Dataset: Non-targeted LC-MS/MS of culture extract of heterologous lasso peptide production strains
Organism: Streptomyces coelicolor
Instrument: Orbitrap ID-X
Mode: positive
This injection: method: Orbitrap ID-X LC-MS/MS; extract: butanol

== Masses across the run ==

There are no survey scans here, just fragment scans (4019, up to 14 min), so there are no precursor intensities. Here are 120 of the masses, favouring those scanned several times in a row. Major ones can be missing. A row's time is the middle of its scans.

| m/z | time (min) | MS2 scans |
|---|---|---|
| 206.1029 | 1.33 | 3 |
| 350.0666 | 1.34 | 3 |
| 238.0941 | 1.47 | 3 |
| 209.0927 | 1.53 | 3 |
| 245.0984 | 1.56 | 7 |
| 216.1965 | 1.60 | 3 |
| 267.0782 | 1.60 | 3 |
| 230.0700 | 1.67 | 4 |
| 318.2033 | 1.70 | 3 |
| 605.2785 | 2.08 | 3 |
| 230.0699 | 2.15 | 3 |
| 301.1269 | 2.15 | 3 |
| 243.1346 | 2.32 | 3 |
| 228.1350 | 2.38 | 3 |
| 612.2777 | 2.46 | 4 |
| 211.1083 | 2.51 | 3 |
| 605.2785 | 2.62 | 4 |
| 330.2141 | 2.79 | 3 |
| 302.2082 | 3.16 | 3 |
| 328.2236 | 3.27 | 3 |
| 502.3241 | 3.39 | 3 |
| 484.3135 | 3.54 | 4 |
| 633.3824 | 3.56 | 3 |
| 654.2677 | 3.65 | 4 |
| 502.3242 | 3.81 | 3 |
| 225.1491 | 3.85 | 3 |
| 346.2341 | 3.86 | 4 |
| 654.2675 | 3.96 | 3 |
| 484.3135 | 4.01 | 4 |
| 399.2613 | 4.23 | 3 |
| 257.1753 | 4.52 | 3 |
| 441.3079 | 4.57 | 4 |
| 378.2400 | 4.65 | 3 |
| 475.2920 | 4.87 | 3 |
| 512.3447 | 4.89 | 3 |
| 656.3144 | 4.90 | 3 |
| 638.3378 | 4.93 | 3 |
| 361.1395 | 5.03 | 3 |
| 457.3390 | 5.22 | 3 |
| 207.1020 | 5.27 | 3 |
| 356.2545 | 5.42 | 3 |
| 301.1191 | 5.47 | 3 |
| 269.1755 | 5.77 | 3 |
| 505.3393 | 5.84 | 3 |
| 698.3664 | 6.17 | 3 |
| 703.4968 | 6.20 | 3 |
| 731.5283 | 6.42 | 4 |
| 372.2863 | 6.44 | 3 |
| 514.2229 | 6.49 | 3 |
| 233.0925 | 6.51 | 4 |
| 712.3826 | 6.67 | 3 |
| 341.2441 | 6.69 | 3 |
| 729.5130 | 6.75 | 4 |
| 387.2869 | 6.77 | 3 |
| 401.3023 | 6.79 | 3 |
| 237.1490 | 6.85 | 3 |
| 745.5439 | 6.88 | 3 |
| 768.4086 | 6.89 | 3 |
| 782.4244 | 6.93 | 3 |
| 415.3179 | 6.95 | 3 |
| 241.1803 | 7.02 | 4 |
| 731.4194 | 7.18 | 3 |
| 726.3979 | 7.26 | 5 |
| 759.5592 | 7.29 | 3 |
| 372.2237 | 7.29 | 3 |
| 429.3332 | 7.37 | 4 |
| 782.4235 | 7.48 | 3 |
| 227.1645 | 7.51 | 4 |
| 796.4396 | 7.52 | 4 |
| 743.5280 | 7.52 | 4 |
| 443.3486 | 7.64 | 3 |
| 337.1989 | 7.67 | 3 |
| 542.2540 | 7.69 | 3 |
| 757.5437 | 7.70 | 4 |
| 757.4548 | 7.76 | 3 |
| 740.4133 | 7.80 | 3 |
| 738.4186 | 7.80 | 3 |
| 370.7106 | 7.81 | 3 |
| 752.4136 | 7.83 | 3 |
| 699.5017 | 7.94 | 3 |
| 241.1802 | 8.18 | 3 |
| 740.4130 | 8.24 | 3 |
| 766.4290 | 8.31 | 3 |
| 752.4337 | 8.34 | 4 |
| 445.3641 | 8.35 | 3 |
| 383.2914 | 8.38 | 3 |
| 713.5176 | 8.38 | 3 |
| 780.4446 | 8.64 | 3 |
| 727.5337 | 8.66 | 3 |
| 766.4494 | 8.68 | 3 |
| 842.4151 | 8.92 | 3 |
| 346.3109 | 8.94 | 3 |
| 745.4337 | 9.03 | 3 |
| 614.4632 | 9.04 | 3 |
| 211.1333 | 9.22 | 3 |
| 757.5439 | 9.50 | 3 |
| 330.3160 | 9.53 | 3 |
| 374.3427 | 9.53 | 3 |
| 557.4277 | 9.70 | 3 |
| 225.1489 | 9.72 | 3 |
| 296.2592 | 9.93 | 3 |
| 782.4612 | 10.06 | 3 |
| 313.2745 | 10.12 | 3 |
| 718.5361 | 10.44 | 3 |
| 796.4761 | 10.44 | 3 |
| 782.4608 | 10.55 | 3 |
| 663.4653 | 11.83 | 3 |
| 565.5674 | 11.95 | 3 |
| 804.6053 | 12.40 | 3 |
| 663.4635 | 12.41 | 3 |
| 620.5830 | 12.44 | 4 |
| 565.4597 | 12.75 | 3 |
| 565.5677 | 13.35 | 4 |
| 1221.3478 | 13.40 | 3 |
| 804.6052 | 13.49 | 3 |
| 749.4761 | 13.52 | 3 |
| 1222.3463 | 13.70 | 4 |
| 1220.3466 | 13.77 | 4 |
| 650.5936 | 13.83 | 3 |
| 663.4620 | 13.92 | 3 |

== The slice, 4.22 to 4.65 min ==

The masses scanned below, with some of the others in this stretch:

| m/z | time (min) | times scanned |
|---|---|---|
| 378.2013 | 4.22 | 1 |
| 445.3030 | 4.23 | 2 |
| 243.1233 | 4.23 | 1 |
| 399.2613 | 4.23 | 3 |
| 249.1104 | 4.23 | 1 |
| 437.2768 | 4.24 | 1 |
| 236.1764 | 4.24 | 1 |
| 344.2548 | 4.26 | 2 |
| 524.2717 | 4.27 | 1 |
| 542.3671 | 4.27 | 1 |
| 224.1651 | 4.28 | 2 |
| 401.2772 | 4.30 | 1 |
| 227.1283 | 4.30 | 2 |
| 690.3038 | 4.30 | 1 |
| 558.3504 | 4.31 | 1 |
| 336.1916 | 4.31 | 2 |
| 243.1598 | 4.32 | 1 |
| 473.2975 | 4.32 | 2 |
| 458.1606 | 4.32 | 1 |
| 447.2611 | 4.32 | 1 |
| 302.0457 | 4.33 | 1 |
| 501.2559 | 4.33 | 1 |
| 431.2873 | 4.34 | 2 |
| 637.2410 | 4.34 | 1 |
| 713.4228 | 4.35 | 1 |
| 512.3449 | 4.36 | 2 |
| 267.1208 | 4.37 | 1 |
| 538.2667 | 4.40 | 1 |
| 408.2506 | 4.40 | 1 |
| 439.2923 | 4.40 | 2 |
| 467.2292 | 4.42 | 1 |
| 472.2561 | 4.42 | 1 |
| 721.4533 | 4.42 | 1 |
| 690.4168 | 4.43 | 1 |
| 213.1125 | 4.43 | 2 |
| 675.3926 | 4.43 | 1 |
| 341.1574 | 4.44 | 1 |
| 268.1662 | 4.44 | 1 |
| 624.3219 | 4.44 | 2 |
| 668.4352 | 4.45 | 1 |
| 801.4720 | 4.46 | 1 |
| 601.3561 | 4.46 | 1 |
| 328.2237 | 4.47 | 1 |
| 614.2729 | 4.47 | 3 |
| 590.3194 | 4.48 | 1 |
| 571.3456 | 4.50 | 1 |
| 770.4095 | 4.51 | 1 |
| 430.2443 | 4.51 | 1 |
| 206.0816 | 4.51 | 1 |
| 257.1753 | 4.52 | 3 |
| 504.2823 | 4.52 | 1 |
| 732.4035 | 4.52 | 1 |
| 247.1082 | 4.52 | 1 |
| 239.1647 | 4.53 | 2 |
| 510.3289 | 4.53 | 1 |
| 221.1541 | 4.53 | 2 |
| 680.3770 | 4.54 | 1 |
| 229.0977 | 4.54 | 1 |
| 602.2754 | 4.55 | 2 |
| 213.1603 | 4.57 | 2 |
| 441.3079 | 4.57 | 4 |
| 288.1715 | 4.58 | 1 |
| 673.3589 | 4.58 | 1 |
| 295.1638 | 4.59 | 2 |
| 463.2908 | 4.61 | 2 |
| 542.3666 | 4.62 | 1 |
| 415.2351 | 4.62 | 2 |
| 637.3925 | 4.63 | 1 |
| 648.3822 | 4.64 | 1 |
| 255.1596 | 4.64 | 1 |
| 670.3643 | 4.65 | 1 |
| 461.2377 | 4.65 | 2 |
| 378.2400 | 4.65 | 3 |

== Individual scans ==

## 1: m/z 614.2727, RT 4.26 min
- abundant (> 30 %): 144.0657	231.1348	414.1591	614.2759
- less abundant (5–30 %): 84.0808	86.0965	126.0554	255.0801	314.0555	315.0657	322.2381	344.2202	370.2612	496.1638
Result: Low-mass fragments fit 144.0657 C6H10NO3+, 126.0554 C6H8NO2+, 86.0965 C5H12N+, 84.0808 C5H10N+. Commonly read as 86.0965 (leucine or isoleucine immonium), 84.0808 (lysine or pipecolate immonium), though other structures fit. Formula: undetermined. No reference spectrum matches.

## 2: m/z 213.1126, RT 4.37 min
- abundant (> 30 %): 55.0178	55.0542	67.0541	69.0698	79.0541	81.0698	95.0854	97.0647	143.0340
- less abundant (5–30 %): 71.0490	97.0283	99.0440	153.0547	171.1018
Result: Losses from the precursor: C2H2O to 171.1018, C5H8O4 to 81.0698, C6H10O4 to 67.0541. Low-mass fragments fit 171.1018 C9H15O3+, 153.0547 C8H9O3+, 143.0340 C6H7O4+, 99.0440 C5H7O2+, 97.0647 C6H9O+, 97.0283 C5H5O2+, 95.0854 C7H11+, 81.0698 C6H9+, 79.0541 C6H7+, 71.0490 C4H7O+, 69.0698 C5H9+, 67.0541 C5H7+, 55.0542 C4H7+, 55.0178 C3H3O+. Formula: undetermined. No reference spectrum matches.

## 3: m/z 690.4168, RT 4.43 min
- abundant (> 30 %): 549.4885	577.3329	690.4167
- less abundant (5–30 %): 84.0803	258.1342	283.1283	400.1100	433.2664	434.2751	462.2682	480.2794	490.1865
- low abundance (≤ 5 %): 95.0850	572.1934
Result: Low-mass fragments fit 95.0850 C7H11+, 84.0803 C5H10N+. Commonly read as 84.0803 (lysine or pipecolate immonium), though other structures fit. Formula: undetermined. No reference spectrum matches.

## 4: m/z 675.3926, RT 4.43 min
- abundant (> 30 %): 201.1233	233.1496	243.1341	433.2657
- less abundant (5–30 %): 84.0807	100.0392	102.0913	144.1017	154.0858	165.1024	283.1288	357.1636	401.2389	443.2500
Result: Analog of MFO-1 (CC(=O)N(O)CCCCCNC(=O)CCC(=O)N(O)CCCCCNC(=O)CCC(=O)N(O)CCCCC(=O)O); mass difference +99.0684, +C5H9NO. Likely C30H54N6O11, observed as [M+H]+. Treat the relationship as a lead only.
Peaks: 84.0807 C5H10N+; 100.0392 C4H6NO2+; 102.0913 C5H12NO+; 144.1017 C7H14NO2+; 154.0858 C8H12NO2+; 165.1024 C9H13N2O+; 201.1233 C9H17N2O3+; 243.1341 C11H19N2O4+; 283.1288 C13H19N2O5+; 433.2657 C19H37N4O7+

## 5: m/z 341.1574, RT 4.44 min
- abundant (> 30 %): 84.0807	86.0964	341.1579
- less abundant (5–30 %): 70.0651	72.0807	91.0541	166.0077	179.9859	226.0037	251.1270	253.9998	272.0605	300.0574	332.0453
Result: Low-mass fragments fit 91.0541 C7H7+, 86.0964 C5H12N+, 84.0807 C5H10N+, 72.0807 C4H10N+, 70.0651 C4H8N+. Commonly read as 86.0964 (leucine or isoleucine immonium), 84.0807 (lysine or pipecolate immonium), 70.0651 (proline immonium), though other structures fit. Formula: undetermined. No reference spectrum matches.

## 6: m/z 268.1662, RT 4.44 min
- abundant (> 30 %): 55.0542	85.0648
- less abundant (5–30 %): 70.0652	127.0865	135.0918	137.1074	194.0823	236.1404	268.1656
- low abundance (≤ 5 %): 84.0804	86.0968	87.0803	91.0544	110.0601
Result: Likely formula C13H21N3O3 ([M+H]+, ion C13H22N3O3+).
Peaks: 55.0542 C4H7+; 70.0652 C4H8N+; 84.0804 C5H10N+; 85.0648 C5H9O+; 127.0865 C6H11N2O+; 135.0918 C8H11N2+; 137.1074 C8H13N2+; 236.1404 C12H18N3O2+ loss of CH4O; 268.1656 precursor

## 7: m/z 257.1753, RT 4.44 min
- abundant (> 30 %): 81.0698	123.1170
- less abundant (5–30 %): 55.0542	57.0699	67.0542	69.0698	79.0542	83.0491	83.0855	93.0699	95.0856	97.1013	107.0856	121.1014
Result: Likely formula C14H24O4 ([M+H]+, ion C14H25O4+).
Peaks: 55.0542 C4H7+; 57.0699 C4H9+; 67.0542 C5H7+; 69.0698 C5H9+; 79.0542 C6H7+; 81.0698 C6H9+; 83.0491 C5H7O+; 83.0855 C6H11+; 93.0699 C7H9+; 95.0856 C7H11+; 97.1013 C7H13+; 107.0856 C8H11+; 121.1014 C9H13+; 123.1170 C9H15+

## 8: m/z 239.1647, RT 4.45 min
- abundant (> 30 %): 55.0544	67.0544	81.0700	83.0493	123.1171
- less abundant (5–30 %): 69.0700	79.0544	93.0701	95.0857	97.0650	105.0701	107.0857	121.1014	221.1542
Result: Appears at about the same time as scan 7, and the two masses fit one molecule, C14H24O4, as [M+H]+ there and [M+H-H2O]+ here. So this ion is probably C14H23O3+.
Peaks: 55.0544 C4H7+; 67.0544 C5H7+; 69.0700 C5H9+; 79.0544 C6H7+; 81.0700 C6H9+; 83.0493 C5H7O+; 93.0701 C7H9+; 95.0857 C7H11+; 97.0650 C6H9O+; 105.0701 C8H9+; 107.0857 C8H11+; 121.1014 C9H13+; 123.1171 C9H15+; 221.1542 C14H21O2+ loss of H2O

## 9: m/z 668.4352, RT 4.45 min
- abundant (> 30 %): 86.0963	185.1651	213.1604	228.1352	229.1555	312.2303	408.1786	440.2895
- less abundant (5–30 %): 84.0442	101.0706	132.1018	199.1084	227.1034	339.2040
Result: Low-mass fragments fit 132.1018 C6H14NO2+, 101.0706 C4H9N2O+, 86.0963 C5H12N+, 84.0442 C4H6NO+. Commonly read as 86.0963 (leucine or isoleucine immonium), 84.0442 (glutamate or glutamine fragment), though other structures fit. Formula: undetermined. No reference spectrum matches.

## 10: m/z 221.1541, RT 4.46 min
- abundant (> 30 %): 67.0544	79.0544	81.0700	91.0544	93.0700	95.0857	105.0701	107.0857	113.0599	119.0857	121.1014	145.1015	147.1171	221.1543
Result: Elutes with scan 7, and together they fit one molecule, C14H24O4, as [M+H]+ there and [M+H-2H2O]+ here. So this ion is probably C14H21O2+.
Peaks: 67.0544 C5H7+; 79.0544 C6H7+; 81.0700 C6H9+; 91.0544 C7H7+; 93.0700 C7H9+; 95.0857 C7H11+; 105.0701 C8H9+; 107.0857 C8H11+; 113.0599 C6H9O2+; 119.0857 C9H11+; 121.1014 C9H13+; 145.1015 C11H13+ loss of C3H8O2; 147.1171 C11H15+ loss of C3H6O2; 221.1543 precursor

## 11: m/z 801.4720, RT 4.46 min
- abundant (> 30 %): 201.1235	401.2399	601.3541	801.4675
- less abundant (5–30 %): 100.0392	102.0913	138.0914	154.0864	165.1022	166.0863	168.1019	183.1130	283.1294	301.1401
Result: Best ion formula, uncertain: C36H65N8O12+.
Peaks: 100.0392 C4H6NO2+; 102.0913 C5H12NO+; 138.0914 C8H12NO+; 154.0864 C8H12NO2+; 165.1022 C9H13N2O+; 166.0863 C9H12NO2+; 168.1019 C9H14NO2+; 183.1130 C9H15N2O2+; 201.1235 C9H17N2O3+; 801.4675 precursor

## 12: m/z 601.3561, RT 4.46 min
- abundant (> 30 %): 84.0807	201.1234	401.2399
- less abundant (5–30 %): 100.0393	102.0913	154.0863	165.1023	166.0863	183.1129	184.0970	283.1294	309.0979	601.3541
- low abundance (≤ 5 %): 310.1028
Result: Putatively deferrioxamine E (C27H48N6O9, [M+H]+): O=C1CCC(=O)N(O)CCCCCNC(=O)CCC(=O)N(O)CCCCCNC(=O)CCC(=O)N(O)CCCCCN1. Compound class: Phenylpropanoids and polyketides > Macrolactams.
Peaks: 84.0807 C5H10N+; 100.0393 C4H6NO2+; 102.0913 C5H12NO+; 154.0863 C8H12NO2+; 165.1023 C9H13N2O+; 166.0863 C9H12NO2+; 183.1129 C9H15N2O2+; 184.0970 C9H14NO3+; 201.1234 C9H17N2O3+; 401.2399 C18H33N4O6+; 601.3541 precursor

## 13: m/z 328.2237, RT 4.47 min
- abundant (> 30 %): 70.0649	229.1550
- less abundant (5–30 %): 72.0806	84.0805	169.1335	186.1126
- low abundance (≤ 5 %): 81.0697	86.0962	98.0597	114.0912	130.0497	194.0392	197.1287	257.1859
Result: [M+H]+ of C16H29N3O4; a weak lead is Diprotin B, CC(C)CC(NC(=O)C1CCCN1C(=O)C(N)C(C)C)C(=O)O or something close to it. Class: Carboxylic acids and derivatives.
Peaks: 70.0649 C4H8N+; 72.0806 C4H10N+; 84.0805 C5H10N+; 86.0962 C5H12N+; 169.1335 C9H17N2O+; 186.1126 C9H16NO3+; 229.1550 C11H21N2O3+ loss of C5H9NO
Candidates for C16H29N3O4 [M+H]+, with the chance of each: Diprotin B, CC(C)CC(NC(=O)C1CCCN1C(=O)C(N)C(C)C)C(=O)O 30%; CCC(C)C(NC(=O)C1CCCN1C(=O)C(N)C(C)C)C(=O)O 11%; something else 59%

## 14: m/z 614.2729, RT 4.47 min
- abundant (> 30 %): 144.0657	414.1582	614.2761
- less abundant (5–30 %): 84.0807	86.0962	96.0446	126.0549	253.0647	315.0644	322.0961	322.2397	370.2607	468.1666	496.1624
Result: Low-mass fragments fit 144.0657 C6H10NO3+, 126.0549 C6H8NO2+, 96.0446 C5H6NO+, 86.0962 C5H12N+, 84.0807 C5H10N+. Commonly read as 86.0962 (leucine or isoleucine immonium), 84.0807 (lysine or pipecolate immonium), though other structures fit. Formula: undetermined. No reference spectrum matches.

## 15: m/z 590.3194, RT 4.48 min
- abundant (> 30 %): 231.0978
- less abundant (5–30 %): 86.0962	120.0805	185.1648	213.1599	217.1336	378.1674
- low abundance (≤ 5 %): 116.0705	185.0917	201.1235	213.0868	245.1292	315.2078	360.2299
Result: [M+H]+ of C29H43N5O8; a weak lead is CC(C)CC(N)C(=O)NC(C(=O)NC(Cc1ccccc1)C(=O)N1CCCC1C(=O)NC(CC(=O)O)C(=O)O)C(C)C or something close to it. Class: Polypeptides.
Peaks: 86.0962 C5H12N+; 120.0805 C8H10N+; 185.1648 C10H21N2O+; 213.1599 C11H21N2O2+; 217.1336 C13H17N2O+; 231.0978 C9H15N2O5+; 245.1292 C14H17N2O2+
Candidates for C29H43N5O8 [M+H]+, with the chance of each: CC(C)CC(N)C(=O)NC(C(=O)NC(Cc1ccccc1)C(=O)N1CCCC1C(=O)NC(CC(=O)O)C(=O)O)C(C)C 12%; CCC(C)C(NC(=O)C(N)C(C)C)C(=O)NC(Cc1ccccc1)C(=O)N1CCCC1C(=O)NC(CC(=O)O)C(=O)O (in silico) 8%; CC(C)CC(NC(=O)C(N)C(C)C)C(=O)NC(Cc1ccccc1)C(=O)N1CCCC1C(=O)NC(CC(=O)O)C(=O)O (in silico) 3%; something else 77%

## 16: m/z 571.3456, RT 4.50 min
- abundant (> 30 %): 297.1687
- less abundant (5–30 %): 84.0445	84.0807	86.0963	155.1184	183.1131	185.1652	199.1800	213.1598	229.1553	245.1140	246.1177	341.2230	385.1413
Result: Best ion formula, uncertain: C26H47N6O8+. A better scan would help confirm this.
Peaks: 84.0445 C4H6NO+; 84.0807 C5H10N+; 86.0963 C5H12N+; 155.1184 C8H15N2O+; 183.1131 C9H15N2O2+; 185.1652 C10H21N2O+; 199.1800 C11H23N2O+; 213.1598 C11H21N2O2+; 229.1553 C11H21N2O3+

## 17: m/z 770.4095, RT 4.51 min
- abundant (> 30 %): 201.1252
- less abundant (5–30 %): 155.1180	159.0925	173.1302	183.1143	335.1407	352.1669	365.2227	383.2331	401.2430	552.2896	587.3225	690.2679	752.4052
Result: Best ion formula, uncertain: C38H56N7O10+.
Peaks: 155.1180 C8H15N2O+; 159.0925 C10H11N2+; 201.1252 C12H15N3+•; 335.1407 C8H23N4O10+; 365.2227 C23H29N2O2+; 383.2331 C23H31N2O3+; 401.2430 C23H33N2O4+

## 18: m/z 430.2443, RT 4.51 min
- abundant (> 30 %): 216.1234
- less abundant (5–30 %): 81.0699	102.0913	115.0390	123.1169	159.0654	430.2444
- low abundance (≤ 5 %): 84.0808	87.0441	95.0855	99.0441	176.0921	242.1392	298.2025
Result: Composition C21H36NO8+; not identified further.
Peaks: 81.0699 C6H9+; 84.0808 C5H10N+; 102.0913 C5H12NO+; 115.0390 C5H7O3+; 123.1169 C9H15+; 159.0654 C7H11O4+; 176.0921 C7H14NO4+; 216.1234 C10H18NO4+; 430.2444 precursor

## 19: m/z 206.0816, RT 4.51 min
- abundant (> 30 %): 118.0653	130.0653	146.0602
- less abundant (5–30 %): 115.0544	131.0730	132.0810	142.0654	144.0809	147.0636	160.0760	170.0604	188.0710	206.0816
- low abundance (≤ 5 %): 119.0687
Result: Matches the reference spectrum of Indolelactic acid. Formula C11H11NO3, ion [M+H]+, structure O=C(O)C(O)Cc1c[nH]c2ccccc12.
Peaks: 115.0544 C9H7+ loss of C2H5NO3; 118.0653 C8H8N+ (*c1c[nH]c2ccccc12); 130.0653 C9H8N+ indolylmethyl (quinolinium); 132.0810 C9H10N+ (*Cc1c[nH]c2ccccc12); 142.0654 C10H8N+ loss of CH2O2 + H2O; 144.0809 C10H10N+ loss of CH2O3; 146.0602 C9H8NO+ loss of C2H4O2; 160.0760 C10H10NO+ loss of CH2O2; 170.0604 C11H8NO+ loss of 2 H2O; 188.0710 C11H10NO2+ loss of H2O; 206.0816 precursor

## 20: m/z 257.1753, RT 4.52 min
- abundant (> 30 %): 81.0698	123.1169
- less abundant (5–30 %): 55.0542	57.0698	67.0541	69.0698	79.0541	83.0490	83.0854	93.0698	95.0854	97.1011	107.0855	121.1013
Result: Likely formula C14H24O4 ([M+H]+, ion C14H25O4+).
Peaks: 55.0542 C4H7+; 57.0698 C4H9+; 67.0541 C5H7+; 69.0698 C5H9+; 79.0541 C6H7+; 81.0698 C6H9+; 83.0490 C5H7O+; 83.0854 C6H11+; 93.0698 C7H9+; 95.0854 C7H11+; 97.1011 C7H13+; 107.0855 C8H11+; 121.1013 C9H13+; 123.1169 C9H15+

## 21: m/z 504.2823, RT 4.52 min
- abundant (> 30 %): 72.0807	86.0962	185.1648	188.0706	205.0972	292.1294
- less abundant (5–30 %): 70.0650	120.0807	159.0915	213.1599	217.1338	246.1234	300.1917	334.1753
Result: Likely formula C25H37N5O6 ([M+H]+, ion C25H38N5O6+). Class: Polypeptides.
Peaks: 70.0650 C4H8N+; 72.0807 C4H10N+; 86.0962 C5H12N+; 120.0807 C8H10N+; 159.0915 C10H11N2+; 185.1648 C10H21N2O+; 188.0706 C11H10NO2+; 205.0972 C11H13N2O2+; 213.1599 C11H21N2O2+; 217.1338 C13H17N2O+; 246.1234 C13H16N3O2+; 292.1294 C14H18N3O4+; 300.1917 C14H26N3O4+; 334.1753 C17H24N3O4+
Candidates for C25H37N5O6 [M+H]+, with the chance of each: CCC(C)C(N)C(=O)NC(C(=O)NC(CO)C(=O)NC(Cc1c[nH]c2ccccc12)C(=O)O)C(C)C (in silico) 10%; something else 90%

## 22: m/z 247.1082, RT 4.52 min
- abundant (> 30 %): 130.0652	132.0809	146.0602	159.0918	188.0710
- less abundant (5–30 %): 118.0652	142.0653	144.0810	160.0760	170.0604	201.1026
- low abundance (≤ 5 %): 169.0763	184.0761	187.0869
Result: Level 2: N-Acetyltryptophan | C13H14N2O3 | [M+H]+ | O=C(C)NC(Cc1c[nH]c2ccccc12)C(=O)O.
Peaks: 118.0652 C8H8N+ (*c1c[nH]c2ccccc12); 130.0652 C9H8N+ indolylmethyl (quinolinium); 132.0809 C9H10N+ (*Cc1c[nH]c2ccccc12); 142.0653 C10H8N+; 144.0810 C10H10N+; 146.0602 C9H8NO+; 159.0918 C10H11N2+ tryptophan immonium; 160.0760 C10H10NO+ loss of C3H5NO2; 169.0763 C11H9N2+ loss of C2H6O3; 170.0604 C11H8NO+ loss of C2H7NO2; 184.0761 C12H10NO+ loss of CH5NO2; 187.0869 C11H11N2O+ loss of C2H4O2; 188.0710 C11H10NO2+ (*C(Cc1c[nH]c2ccccc12)C(=O)O); 201.1026 C12H13N2O+ loss of CH2O2

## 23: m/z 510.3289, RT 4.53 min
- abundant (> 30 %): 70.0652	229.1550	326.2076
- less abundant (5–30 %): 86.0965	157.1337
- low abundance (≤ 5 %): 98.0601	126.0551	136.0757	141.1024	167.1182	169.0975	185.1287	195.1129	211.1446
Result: Likely formula C25H43N5O6 ([M+H]+, ion C25H44N5O6+). Class: Polypeptides.
Peaks: 70.0652 C4H8N+; 86.0965 C5H12N+; 157.1337 C8H17N2O+; 229.1550 C11H21N2O3+; 326.2076 C16H28N3O4+

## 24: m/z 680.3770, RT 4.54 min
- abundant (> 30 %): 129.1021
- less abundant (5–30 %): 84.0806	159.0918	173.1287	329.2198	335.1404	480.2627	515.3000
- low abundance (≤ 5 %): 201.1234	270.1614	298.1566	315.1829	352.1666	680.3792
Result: Best ion formula, uncertain: C35H50N7O7+. This ion alone may not settle the call.
Peaks: 84.0806 C5H10N+; 129.1021 C6H13N2O+; 159.0918 C10H11N2+; 173.1287 C8H17N2O2+; 335.1404 C20H19N2O3+; 352.1666 C20H22N3O3+; 680.3792 precursor

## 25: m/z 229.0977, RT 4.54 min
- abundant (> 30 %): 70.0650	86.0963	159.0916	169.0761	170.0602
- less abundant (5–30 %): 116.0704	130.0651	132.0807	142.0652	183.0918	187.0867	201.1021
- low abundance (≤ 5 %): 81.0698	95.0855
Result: Composition C13H13N2O2+; not identified further. Class: Carboxylic acids and derivatives.
Peaks: 70.0650 C4H8N+; 81.0698 C6H9+; 130.0651 C9H8N+ loss of C4H5NO2; 132.0807 C9H10N+ loss of C4H3NO2; 142.0652 C10H8N+ loss of C3H5NO2; 159.0916 C10H11N2+ loss of C3H2O2; 169.0761 C11H9N2+ loss of C2H4O2; 170.0602 C11H8NO+ loss of C2H5NO; 183.0918 C12H11N2+ loss of CH2O2; 187.0867 C11H11N2O+ loss of C2H2O; 201.1021 C12H13N2O+ loss of CO

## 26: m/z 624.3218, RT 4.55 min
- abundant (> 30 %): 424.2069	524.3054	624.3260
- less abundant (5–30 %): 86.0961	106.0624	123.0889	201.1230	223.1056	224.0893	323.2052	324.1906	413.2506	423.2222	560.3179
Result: Low-mass fragments fit 86.0961 C5H12N+. Commonly read as 86.0961 (leucine or isoleucine immonium), though other structures fit. Formula: undetermined. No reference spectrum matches.

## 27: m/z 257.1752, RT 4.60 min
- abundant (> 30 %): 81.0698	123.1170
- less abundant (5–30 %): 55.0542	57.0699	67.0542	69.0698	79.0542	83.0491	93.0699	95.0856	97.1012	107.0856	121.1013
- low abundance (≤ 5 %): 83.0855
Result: Likely formula C14H24O4 ([M+H]+, ion C14H25O4+).
Peaks: 55.0542 C4H7+; 57.0699 C4H9+; 67.0542 C5H7+; 69.0698 C5H9+; 79.0542 C6H7+; 81.0698 C6H9+; 83.0491 C5H7O+; 83.0855 C6H11+; 93.0699 C7H9+; 95.0856 C7H11+; 97.1012 C7H13+; 107.0856 C8H11+; 121.1013 C9H13+; 123.1170 C9H15+

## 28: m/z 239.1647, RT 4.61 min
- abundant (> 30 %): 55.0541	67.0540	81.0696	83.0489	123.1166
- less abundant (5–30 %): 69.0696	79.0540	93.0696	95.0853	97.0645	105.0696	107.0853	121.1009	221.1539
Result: Elutes with scan 7, and together they fit one molecule, C14H24O4, as [M+H]+ there and [M+H-H2O]+ here. The ion is then C14H23O3+.
Peaks: 55.0541 C4H7+; 67.0540 C5H7+; 69.0696 C5H9+; 79.0540 C6H7+; 81.0696 C6H9+; 83.0489 C5H7O+; 93.0696 C7H9+; 95.0853 C7H11+; 97.0645 C6H9O+; 105.0696 C8H9+; 107.0853 C8H11+; 121.1009 C9H13+; 123.1166 C9H15+; 221.1539 C14H21O2+ loss of H2O

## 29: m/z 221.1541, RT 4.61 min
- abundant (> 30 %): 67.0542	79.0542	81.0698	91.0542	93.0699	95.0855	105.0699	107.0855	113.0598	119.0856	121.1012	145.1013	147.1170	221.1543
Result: Comes out with scan 7, and together they fit one molecule, C14H24O4, as [M+H]+ there and [M+H-2H2O]+ here. So this ion is probably C14H21O2+.
Peaks: 67.0542 C5H7+; 79.0542 C6H7+; 81.0698 C6H9+; 91.0542 C7H7+; 93.0699 C7H9+; 95.0855 C7H11+; 105.0699 C8H9+; 107.0855 C8H11+; 113.0598 C6H9O2+; 119.0856 C9H11+; 121.1012 C9H13+; 145.1013 C11H13+ loss of C3H8O2; 147.1170 C11H15+ loss of C3H6O2; 221.1543 precursor

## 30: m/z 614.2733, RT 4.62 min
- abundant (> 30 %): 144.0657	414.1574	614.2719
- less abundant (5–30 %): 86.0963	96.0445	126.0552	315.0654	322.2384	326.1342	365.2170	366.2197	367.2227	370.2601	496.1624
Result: Low-mass fragments fit 144.0657 C6H10NO3+, 126.0552 C6H8NO2+, 96.0445 C5H6NO+, 86.0963 C5H12N+. Commonly read as 86.0963 (leucine or isoleucine immonium), though other structures fit. Formula: undetermined. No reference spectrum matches.

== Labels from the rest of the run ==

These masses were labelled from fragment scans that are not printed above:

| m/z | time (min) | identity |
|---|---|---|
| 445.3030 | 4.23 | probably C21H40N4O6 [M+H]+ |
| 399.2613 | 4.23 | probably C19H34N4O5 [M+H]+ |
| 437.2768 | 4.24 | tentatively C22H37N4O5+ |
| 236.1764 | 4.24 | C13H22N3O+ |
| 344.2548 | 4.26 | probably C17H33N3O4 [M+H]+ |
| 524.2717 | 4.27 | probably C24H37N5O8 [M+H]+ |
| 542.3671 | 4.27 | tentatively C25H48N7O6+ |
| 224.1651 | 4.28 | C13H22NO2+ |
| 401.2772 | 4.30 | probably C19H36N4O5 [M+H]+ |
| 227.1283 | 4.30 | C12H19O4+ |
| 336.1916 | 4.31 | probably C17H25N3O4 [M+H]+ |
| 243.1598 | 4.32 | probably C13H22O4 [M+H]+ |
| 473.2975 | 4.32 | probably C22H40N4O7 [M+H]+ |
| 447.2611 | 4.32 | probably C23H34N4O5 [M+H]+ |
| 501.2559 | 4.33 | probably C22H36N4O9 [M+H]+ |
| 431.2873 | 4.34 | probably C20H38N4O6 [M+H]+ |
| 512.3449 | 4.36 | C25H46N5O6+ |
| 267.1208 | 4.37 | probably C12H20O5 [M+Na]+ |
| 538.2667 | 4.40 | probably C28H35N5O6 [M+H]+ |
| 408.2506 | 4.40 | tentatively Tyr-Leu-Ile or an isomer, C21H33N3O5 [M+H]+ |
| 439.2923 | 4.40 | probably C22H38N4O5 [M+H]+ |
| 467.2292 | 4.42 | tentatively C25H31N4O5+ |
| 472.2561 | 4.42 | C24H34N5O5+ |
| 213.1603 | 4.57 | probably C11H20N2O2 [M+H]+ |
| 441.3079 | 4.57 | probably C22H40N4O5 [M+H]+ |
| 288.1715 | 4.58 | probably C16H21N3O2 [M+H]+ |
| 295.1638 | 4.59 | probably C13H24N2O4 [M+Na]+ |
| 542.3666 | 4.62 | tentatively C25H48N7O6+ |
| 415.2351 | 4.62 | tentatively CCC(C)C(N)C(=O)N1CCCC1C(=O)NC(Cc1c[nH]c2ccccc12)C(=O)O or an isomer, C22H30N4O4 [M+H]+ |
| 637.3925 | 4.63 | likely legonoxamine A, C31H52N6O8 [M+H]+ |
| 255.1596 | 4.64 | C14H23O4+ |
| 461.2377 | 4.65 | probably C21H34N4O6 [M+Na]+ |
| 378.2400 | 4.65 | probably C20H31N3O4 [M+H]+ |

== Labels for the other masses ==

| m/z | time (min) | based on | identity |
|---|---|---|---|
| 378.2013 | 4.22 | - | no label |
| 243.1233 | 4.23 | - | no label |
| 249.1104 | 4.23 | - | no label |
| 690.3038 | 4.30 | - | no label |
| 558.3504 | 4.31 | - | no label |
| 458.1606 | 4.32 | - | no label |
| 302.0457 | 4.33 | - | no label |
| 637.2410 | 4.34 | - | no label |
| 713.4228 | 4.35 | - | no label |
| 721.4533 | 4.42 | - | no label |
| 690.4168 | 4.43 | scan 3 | no label |
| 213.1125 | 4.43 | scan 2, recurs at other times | no label (perhaps background, or a peak's tail) |
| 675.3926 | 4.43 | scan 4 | probably C30H54N6O11 [M+H]+ |
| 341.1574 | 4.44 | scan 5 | no label |
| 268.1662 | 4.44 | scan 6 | probably C13H21N3O3 [M+H]+ |
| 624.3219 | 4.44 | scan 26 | no label |
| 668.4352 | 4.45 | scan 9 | no label |
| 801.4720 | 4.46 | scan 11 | tentatively C36H65N8O12+ |
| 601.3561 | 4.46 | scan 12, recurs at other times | putatively deferrioxamine E, C27H48N6O9 [M+H]+ (perhaps background, or a peak's tail) |
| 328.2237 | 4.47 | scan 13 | tentatively Diprotin B or an isomer, C16H29N3O4 [M+H]+ |
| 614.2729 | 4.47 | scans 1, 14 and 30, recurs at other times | no label (perhaps background, or a peak's tail) |
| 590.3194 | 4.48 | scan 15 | tentatively CC(C)CC(N)C(=O)NC(C(=O)NC(Cc1ccccc1)C(=O)N1CCCC1C(=O)NC(CC(=O)O)C(=O)O)C(C)C or an isomer, C29H43N5O8 [M+H]+ |
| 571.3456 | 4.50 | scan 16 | tentatively C26H47N6O8+ |
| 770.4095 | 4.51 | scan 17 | tentatively C38H56N7O10+ |
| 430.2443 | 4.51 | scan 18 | C21H36NO8+ |
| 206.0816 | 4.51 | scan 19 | putatively Indolelactic acid, C11H11NO3 [M+H]+ |
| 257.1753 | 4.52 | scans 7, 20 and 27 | probably C14H24O4 [M+H]+ |
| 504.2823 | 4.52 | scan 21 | probably C25H37N5O6 [M+H]+ |
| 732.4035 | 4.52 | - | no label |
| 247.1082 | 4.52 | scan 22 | putatively N-Acetyltryptophan, C13H14N2O3 [M+H]+ |
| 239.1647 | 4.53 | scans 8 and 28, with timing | probably [M+H-H2O]+ of the molecule that gives 257.1753 (C14H24O4) |
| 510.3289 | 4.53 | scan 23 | probably C25H43N5O6 [M+H]+ |
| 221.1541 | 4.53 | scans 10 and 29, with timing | probably [M+H-2H2O]+ of the molecule that gives 257.1753 (C14H24O4) |
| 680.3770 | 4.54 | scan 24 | tentatively C35H50N7O7+ |
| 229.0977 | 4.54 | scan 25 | C13H13N2O2+ |
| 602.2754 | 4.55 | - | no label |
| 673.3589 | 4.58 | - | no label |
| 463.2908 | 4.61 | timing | probably [M+Na]+ of the molecule that gives 441.3079 (C22H40N4O5) |
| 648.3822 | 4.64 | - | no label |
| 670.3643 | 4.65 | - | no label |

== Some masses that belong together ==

- At 4.52 min, 3 masses probably come from one molecule, C14H24O4: 257.1753 [M+H]+, 239.1647 [M+H-H2O]+ and 221.1541 [M+H-2H2O]+.
- At 4.57 min, 2 masses probably come from one molecule, C22H40N4O5: 441.3079 [M+H]+ and 463.2908 [M+Na]+.